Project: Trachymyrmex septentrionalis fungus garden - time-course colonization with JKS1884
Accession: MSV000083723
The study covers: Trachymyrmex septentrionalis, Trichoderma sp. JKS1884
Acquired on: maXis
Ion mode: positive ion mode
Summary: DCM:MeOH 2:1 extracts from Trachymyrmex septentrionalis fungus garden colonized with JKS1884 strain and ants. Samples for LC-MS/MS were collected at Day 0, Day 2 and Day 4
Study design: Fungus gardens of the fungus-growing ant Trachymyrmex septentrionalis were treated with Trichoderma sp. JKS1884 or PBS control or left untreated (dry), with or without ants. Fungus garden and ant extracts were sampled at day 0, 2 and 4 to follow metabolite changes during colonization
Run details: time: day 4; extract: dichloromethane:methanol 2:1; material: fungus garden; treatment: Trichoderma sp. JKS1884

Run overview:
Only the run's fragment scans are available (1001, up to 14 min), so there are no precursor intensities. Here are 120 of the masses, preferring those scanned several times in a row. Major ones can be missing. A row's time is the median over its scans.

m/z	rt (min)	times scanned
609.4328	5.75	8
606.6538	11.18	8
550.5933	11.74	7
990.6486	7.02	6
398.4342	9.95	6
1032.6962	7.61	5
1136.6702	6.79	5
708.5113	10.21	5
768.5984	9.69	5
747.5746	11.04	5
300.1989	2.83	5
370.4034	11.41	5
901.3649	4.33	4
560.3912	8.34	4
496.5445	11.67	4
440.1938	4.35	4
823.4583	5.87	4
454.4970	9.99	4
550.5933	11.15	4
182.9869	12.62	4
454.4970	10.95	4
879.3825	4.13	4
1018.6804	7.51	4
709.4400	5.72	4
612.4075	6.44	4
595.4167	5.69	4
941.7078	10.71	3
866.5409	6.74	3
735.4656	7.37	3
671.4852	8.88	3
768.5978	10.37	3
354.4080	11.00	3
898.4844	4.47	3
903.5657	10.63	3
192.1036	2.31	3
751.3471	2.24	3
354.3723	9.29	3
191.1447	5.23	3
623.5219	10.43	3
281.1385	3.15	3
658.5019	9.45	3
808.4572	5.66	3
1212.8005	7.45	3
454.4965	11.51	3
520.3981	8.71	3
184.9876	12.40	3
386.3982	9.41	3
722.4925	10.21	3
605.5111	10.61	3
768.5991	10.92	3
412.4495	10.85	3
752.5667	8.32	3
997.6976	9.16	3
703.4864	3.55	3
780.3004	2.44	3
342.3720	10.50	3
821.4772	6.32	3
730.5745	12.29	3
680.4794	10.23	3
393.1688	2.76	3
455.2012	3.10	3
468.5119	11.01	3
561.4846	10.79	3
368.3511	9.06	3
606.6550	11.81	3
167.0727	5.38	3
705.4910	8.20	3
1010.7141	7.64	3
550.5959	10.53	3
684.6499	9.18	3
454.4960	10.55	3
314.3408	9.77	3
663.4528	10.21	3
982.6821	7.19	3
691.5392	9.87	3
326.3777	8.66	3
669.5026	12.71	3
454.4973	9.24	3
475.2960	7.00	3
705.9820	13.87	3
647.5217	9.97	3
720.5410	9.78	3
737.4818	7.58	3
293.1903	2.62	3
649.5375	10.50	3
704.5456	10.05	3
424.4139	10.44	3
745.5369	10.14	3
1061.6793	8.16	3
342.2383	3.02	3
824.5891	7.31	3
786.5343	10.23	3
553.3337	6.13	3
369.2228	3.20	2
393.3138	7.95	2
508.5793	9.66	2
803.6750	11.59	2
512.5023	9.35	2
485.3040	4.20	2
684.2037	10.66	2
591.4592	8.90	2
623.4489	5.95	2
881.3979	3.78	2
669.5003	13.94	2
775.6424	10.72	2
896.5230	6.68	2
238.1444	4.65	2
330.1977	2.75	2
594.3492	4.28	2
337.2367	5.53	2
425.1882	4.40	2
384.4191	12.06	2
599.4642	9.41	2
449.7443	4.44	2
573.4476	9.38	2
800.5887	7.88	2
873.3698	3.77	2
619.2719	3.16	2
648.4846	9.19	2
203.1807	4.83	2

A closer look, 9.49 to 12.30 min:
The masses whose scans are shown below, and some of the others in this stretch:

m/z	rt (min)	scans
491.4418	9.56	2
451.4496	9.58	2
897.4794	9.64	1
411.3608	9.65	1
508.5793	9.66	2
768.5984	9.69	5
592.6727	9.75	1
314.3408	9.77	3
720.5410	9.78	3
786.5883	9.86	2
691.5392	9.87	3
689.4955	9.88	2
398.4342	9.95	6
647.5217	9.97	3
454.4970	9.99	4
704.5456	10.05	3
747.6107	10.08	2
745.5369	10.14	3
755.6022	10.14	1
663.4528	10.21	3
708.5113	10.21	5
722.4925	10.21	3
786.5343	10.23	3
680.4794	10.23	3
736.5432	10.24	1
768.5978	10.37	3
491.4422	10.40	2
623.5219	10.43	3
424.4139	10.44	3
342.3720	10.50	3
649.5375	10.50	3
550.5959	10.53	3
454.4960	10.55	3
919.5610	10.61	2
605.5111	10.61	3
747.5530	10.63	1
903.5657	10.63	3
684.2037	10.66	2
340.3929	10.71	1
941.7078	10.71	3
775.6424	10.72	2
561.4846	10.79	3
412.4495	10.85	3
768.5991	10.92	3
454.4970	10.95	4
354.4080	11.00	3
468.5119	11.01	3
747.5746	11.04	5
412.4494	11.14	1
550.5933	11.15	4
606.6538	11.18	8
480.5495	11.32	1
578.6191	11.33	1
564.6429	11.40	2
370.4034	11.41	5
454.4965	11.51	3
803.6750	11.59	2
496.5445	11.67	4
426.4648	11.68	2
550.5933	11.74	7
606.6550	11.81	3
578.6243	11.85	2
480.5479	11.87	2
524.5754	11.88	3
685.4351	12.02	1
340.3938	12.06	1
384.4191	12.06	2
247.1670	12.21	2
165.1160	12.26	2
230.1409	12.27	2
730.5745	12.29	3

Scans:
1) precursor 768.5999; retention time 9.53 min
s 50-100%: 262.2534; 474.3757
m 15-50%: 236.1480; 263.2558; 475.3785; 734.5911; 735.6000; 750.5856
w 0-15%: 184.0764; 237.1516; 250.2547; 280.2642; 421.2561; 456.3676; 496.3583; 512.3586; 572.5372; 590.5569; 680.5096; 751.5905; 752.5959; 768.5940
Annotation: A weak lead: HexCer 38:3;O3, C44H81NO9, [M+H]+. (p = 0.62).
Peak formulas, by exact mass: 768.5940 C44H82NO9+ precursor; 680.5096 C39H70NO8+; 590.5569 C38H72NO3+; 512.3586 C28H50NO7+; 474.3757 C30H50O4+•; 280.2642 C18H34NO+; 262.2534 C18H32N+; 250.2547 C17H32N+; 184.0764 C12H10NO+

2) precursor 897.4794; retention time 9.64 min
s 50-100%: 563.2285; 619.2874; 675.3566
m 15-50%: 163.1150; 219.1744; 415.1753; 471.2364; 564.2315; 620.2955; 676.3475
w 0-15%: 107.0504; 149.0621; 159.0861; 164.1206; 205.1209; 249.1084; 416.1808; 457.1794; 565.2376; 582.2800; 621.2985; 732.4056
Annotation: Best ion formula, uncertain: C53H69O12+. (p = 0.57).
Peak formulas, by exact mass: 675.3566 C40H51O9+; 563.2285 C32H35O9+; 471.2364 C34H31O2+; 457.1794 C32H25O3+; 415.1753 C23H27O7+; 219.1744 C15H23O+; 164.1206 C11H16O+•; 107.0504 C7H7O+
Chance of each structure for C53H68O12 [M+H]+: CC(C)(C)c1cc(CCC(=O)OCC(COC(=O)CCc2ccc(O)cc2)(COC(=O)CCc2ccc(O)cc2)COC(=O)CCc2cc(C(C)(C)C)c(O)c(C(C)(C)C)c2)ccc1O (in silico) (0.14); other (0.86)

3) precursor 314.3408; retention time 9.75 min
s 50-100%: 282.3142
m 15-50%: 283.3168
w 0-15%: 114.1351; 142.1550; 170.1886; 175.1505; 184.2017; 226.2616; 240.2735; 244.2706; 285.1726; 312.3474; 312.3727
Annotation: Best ion formula, uncertain: C20H44NO+. This scan alone may not settle the call.

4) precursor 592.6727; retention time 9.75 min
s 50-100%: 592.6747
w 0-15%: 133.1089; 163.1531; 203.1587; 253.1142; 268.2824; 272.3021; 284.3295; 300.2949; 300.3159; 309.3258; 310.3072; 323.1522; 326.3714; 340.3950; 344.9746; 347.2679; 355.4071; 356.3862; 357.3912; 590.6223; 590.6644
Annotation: Best ion formula, uncertain: C41H86N+. This scan alone may not settle the call.

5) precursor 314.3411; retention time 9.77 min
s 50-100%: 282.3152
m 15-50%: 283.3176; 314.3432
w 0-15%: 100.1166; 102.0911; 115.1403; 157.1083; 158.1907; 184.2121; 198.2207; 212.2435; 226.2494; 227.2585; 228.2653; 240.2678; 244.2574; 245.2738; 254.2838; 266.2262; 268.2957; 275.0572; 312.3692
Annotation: Best ion formula, uncertain: C20H44NO+. This scan alone may not settle the call. (p = 0.78).
Peak formulas, by exact mass: 314.3432 C20H44NO+ precursor; 282.3152 C19H40N+; 254.2838 C17H36N+

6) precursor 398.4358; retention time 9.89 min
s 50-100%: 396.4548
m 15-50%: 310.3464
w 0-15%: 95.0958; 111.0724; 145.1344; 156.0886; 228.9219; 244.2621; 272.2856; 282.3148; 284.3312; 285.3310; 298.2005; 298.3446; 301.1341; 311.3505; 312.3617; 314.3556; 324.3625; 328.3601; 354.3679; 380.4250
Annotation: Best ion formula, uncertain: C26H56NO+. Much of the strong signal is not assigned to this ion.

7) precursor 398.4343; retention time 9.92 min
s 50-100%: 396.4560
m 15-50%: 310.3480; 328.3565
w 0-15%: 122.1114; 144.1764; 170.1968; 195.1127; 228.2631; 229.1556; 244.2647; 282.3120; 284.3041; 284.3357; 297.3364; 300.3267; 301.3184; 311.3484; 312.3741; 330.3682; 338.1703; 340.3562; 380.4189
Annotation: Best ion formula, uncertain: C26H56NO+. This scan alone may not settle the call. Much of the strong signal is not assigned to this ion.

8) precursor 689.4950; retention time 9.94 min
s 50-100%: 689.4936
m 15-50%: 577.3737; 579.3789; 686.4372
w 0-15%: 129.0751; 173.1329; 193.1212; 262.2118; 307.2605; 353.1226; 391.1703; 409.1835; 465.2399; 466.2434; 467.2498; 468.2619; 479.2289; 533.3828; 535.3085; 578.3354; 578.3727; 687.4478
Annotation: Small ions: 173.1329 C13H17+.

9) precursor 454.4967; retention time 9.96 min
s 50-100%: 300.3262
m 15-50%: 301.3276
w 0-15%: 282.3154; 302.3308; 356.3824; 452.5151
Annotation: Best ion formula, uncertain: C30H64NO+. (p = 0.81).
Peak formulas, by exact mass: 300.3262 C19H42NO+; 282.3154 C19H40N+

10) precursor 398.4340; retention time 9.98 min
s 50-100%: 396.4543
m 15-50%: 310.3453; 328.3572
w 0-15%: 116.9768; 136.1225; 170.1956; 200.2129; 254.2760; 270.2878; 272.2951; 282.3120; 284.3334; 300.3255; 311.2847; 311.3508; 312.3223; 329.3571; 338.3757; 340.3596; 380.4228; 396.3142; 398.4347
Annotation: Best ion formula, uncertain: C26H56NO+. This scan alone may not settle the call. Much of the strong signal is not assigned to this ion.

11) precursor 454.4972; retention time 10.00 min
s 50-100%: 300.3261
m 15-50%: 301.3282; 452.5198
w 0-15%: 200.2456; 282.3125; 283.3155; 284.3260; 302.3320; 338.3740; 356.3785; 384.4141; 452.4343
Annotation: Best ion formula, uncertain: C30H64NO+. (p = 0.81).
Peak formulas, by exact mass: 300.3261 C19H42NO+

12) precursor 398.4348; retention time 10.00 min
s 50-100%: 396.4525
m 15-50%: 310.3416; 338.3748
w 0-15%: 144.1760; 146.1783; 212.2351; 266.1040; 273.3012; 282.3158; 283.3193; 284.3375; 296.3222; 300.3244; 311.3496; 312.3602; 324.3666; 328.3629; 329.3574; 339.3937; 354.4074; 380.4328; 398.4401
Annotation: Best ion formula, uncertain: C26H56NO+. This scan alone may not settle the call. Much of the strong signal is not assigned to this ion.

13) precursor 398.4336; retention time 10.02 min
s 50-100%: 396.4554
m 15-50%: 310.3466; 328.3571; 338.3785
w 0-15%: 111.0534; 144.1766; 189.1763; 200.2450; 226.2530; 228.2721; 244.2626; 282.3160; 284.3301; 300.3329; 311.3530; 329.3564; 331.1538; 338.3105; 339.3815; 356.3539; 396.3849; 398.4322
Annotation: Best ion formula, uncertain: C26H56NO+. This scan alone may not settle the call.

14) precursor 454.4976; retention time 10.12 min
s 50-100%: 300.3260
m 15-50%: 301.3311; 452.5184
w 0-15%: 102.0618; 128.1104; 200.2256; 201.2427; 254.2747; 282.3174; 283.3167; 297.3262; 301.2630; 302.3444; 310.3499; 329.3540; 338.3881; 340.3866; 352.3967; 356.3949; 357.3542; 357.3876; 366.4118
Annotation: Best ion formula, uncertain: C30H64NO+. (p = 0.81).
Peak formulas, by exact mass: 300.3260 C19H42NO+; 282.3174 C19H40N+

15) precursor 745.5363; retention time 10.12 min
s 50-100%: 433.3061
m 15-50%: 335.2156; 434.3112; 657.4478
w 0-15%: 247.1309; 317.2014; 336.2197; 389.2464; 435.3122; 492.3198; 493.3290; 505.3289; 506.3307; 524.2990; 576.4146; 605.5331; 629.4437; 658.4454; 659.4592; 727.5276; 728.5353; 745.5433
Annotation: Tentative formulas, best first: C43H73N2O8+ 0.20.

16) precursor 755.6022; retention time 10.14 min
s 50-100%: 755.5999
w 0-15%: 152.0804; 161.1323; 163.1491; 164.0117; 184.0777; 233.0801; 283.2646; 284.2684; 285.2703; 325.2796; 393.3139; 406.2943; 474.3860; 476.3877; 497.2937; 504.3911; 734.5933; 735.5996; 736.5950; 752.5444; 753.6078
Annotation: Losses from the precursor: HF to 735.5996. Small ions: 163.1491 C12H19+.

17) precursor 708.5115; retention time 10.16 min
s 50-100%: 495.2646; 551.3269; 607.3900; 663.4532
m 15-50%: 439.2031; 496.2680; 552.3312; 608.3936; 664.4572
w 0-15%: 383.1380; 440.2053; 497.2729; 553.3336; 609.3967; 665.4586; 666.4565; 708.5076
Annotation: Tentative formulas, best first: C37H75NO9P+ 0.11.

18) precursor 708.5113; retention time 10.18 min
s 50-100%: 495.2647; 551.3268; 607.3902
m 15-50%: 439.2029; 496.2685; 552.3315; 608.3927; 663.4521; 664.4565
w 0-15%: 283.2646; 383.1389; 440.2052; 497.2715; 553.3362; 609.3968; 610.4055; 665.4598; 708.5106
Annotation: Tentative formulas, best first: C37H75NO9P+ 0.12.

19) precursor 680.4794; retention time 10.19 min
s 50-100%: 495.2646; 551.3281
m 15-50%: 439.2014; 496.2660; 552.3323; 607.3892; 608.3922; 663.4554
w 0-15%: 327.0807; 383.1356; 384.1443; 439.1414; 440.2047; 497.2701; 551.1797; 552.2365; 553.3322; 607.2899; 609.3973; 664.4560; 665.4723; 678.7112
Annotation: Best ion formula, uncertain: C42H67NO4P+.

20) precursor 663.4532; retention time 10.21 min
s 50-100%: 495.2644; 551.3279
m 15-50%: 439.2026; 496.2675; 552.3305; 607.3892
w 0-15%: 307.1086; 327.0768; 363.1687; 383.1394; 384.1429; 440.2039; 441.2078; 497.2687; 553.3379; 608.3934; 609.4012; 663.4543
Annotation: Neutral formula C42H63O4P ([M+H]+); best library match Tris(2,4-di-tert-butylphenyl)phosphate, SMILES CC(C)(C)c1ccc(OP(=O)(Oc2ccc(C(C)(C)C)cc2C(C)(C)C)Oc2ccc(C(C)(C)C)cc2C(C)(C)C)c(C(C)(C)C)c1. Compound class: Organic acids and derivatives / Organic phosphoric acids and derivatives.
Peak formulas, by exact mass: 663.4543 C42H64O4P+ precursor; 551.3279 C34H48O4P+; 439.2026 C26H32O4P+

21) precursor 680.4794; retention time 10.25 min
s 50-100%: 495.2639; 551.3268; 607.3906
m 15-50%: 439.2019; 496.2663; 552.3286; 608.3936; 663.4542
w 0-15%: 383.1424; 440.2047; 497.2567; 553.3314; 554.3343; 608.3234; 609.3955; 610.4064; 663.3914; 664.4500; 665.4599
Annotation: Appears at about the same time as scan 20, and the two masses fit one molecule, C42H63O4P, as [M+H]+ there and [M+NH4]+ here. That would make the ion C42H67NO4P+.

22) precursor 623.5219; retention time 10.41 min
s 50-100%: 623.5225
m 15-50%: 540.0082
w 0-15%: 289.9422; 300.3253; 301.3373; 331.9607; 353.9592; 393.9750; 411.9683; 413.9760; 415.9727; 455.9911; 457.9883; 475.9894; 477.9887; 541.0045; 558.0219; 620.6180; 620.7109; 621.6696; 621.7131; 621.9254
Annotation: Likely inorganic or metal-containing ion. (p = 0.80)

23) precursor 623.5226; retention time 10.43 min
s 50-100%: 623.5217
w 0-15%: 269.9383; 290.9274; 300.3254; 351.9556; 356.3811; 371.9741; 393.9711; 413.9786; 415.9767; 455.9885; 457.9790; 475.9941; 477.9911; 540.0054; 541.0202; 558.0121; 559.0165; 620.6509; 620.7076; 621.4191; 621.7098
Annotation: Likely inorganic or metal-containing ion. (p = 0.80)

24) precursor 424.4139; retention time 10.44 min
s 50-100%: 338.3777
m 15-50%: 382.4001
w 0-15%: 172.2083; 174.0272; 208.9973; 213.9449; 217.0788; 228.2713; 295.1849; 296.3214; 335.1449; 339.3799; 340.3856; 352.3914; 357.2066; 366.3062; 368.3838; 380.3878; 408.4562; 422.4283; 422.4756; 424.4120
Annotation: Ion formula C27H54NO2+; adduct and structure open. This scan alone may not settle the call. (p = 0.96).
Peak formulas, by exact mass: 338.3777 C23H48N+; 228.2713 C15H34N+

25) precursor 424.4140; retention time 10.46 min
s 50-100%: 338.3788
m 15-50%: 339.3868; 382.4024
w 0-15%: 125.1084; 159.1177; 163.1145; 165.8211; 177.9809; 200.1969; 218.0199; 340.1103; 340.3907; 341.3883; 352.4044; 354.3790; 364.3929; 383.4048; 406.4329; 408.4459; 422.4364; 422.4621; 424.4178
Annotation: Best ion formula, uncertain: C27H54NO2+. This scan alone may not settle the call. (p = 0.84).
Peak formulas, by exact mass: 424.4178 C27H54NO2+ precursor; 338.3788 C23H48N+; 159.1177 C12H15+

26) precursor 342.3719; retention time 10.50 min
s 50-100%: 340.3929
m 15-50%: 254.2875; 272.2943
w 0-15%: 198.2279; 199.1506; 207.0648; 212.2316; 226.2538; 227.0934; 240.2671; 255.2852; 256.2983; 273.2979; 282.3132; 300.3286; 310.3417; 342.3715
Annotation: Best ion formula, uncertain: C22H48NO+. This spectrum alone may not be enough to confirm it. Much of the strong signal is not assigned to this ion.

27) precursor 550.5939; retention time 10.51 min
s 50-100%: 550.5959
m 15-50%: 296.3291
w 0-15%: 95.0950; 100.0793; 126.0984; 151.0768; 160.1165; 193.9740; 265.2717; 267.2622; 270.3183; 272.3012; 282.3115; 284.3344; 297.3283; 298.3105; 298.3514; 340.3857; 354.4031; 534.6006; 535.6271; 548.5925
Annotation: Best ion formula, uncertain: C37H76NO+. This scan alone may not settle the call.

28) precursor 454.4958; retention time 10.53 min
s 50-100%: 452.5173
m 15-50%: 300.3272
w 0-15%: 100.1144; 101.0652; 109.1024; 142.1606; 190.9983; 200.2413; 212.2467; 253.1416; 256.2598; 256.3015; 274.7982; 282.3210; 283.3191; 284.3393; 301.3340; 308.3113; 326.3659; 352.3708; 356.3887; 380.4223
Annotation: Best ion formula, uncertain: C30H64NO+. This scan alone may not settle the call. Much of the strong signal is not assigned to this ion.

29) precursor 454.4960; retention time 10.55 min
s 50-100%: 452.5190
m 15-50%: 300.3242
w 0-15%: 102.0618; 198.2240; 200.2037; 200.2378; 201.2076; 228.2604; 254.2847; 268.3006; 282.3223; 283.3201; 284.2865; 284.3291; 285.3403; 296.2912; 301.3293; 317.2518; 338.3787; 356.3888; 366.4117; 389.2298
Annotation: Best ion formula, uncertain: C30H64NO+. This scan alone may not settle the call. Much of the strong signal is not assigned to this ion.

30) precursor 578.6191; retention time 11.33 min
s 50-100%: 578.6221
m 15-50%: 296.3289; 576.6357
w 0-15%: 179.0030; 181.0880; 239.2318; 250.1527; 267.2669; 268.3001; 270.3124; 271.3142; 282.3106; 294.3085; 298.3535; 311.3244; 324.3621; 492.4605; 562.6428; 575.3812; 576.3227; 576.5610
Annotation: Best ion formula, uncertain: C39H80NO+. This scan alone may not settle the call.

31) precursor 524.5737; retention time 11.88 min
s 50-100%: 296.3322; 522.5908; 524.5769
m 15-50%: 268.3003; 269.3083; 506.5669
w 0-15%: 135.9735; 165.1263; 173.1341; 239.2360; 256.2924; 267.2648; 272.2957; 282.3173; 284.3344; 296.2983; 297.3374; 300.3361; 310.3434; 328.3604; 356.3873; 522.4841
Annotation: Likely formula C35H73NO ([M+H]+, ion C35H74NO+). (p = 0.82). Likely class: Organonitrogen compounds.
Peak formulas, by exact mass: 524.5769 C35H74NO+ precursor; 506.5669 C35H72N+; 328.3604 C21H46NO+; 296.3322 C20H42N+; 284.3344 C19H42N+; 282.3173 C19H40N+; 272.2957 C17H38NO+; 268.3003 C18H38N+

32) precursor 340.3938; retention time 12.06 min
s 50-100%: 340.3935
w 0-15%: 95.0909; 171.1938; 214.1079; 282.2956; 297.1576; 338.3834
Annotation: Best ion formula, uncertain: C23H50N+. This scan alone may not settle the call.

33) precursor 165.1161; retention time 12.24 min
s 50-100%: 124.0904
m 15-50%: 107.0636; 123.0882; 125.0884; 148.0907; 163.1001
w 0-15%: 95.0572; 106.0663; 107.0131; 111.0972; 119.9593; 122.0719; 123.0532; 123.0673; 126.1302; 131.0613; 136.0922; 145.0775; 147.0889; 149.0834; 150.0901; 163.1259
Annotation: Losses from the precursor: NH3 to 148.0907. Small ions: 106.0663 C7H8N+.

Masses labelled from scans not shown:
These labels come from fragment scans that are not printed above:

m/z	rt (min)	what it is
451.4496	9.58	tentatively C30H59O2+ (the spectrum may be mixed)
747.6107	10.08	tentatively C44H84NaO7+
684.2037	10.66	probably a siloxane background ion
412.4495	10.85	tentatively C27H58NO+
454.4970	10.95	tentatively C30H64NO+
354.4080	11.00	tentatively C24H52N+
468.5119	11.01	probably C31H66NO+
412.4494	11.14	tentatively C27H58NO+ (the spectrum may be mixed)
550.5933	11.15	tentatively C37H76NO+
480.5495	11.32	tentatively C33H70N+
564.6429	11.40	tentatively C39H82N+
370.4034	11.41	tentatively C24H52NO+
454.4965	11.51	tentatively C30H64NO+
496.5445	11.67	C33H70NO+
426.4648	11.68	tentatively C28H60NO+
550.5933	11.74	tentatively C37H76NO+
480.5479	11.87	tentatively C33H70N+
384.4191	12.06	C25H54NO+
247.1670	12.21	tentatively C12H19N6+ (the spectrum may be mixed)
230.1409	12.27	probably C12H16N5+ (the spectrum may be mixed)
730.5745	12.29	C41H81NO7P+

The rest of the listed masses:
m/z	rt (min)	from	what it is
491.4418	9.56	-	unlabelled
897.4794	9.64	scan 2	tentatively C53H69O12+
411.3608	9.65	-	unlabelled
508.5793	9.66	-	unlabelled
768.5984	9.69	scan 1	tentatively HexCer 38:3;O3, C44H81NO9 [M+H]+
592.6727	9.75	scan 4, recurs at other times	tentatively C41H86N+ (perhaps background, or a peak's tail)
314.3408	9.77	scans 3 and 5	tentatively C20H44NO+
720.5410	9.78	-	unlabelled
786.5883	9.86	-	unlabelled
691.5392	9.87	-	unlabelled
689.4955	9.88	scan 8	unlabelled
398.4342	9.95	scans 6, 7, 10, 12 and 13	tentatively C26H56NO+ (the spectrum may be mixed)
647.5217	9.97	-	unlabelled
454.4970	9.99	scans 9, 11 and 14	tentatively C30H64NO+
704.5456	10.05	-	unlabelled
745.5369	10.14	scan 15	unlabelled
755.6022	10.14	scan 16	unlabelled
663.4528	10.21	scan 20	putatively Tris(2,4-di-tert-butylphenyl)phosphate, C42H63O4P [M+H]+, usually a lab contaminant
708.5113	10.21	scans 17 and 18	unlabelled
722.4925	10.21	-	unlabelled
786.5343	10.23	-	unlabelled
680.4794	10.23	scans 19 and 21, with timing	probably [M+NH4]+ of the molecule that gives 663.4528 (putatively Tris(2,4-di-tert-butylphenyl)phosphate), usually a lab contaminant
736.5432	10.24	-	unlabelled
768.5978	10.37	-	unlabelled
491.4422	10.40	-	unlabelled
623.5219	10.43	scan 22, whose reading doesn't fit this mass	unlabelled
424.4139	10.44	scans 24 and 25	probably C27H54NO2+
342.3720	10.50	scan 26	tentatively C22H48NO+ (the spectrum may be mixed)
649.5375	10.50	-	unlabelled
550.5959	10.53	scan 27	tentatively C37H76NO+
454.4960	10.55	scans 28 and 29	tentatively C30H64NO+ (the spectrum may be mixed)
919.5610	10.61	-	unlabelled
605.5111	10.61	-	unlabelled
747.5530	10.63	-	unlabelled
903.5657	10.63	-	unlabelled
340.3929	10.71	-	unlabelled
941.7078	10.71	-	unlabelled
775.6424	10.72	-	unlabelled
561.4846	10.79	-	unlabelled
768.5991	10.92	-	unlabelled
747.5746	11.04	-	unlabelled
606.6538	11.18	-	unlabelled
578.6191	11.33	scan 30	tentatively C39H80NO+
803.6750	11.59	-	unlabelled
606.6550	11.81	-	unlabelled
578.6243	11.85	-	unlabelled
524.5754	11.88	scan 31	probably C35H73NO [M+H]+
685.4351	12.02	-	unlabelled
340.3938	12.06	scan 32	tentatively C23H50N+
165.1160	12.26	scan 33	unlabelled

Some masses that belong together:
- At 10.21 min, 2 masses probably come from one molecule, putatively Tris(2,4-di-tert-butylphenyl)phosphate (C42H63O4P), usually a lab contaminant: 663.4528 [M+H]+ and 680.4794 [M+NH4]+.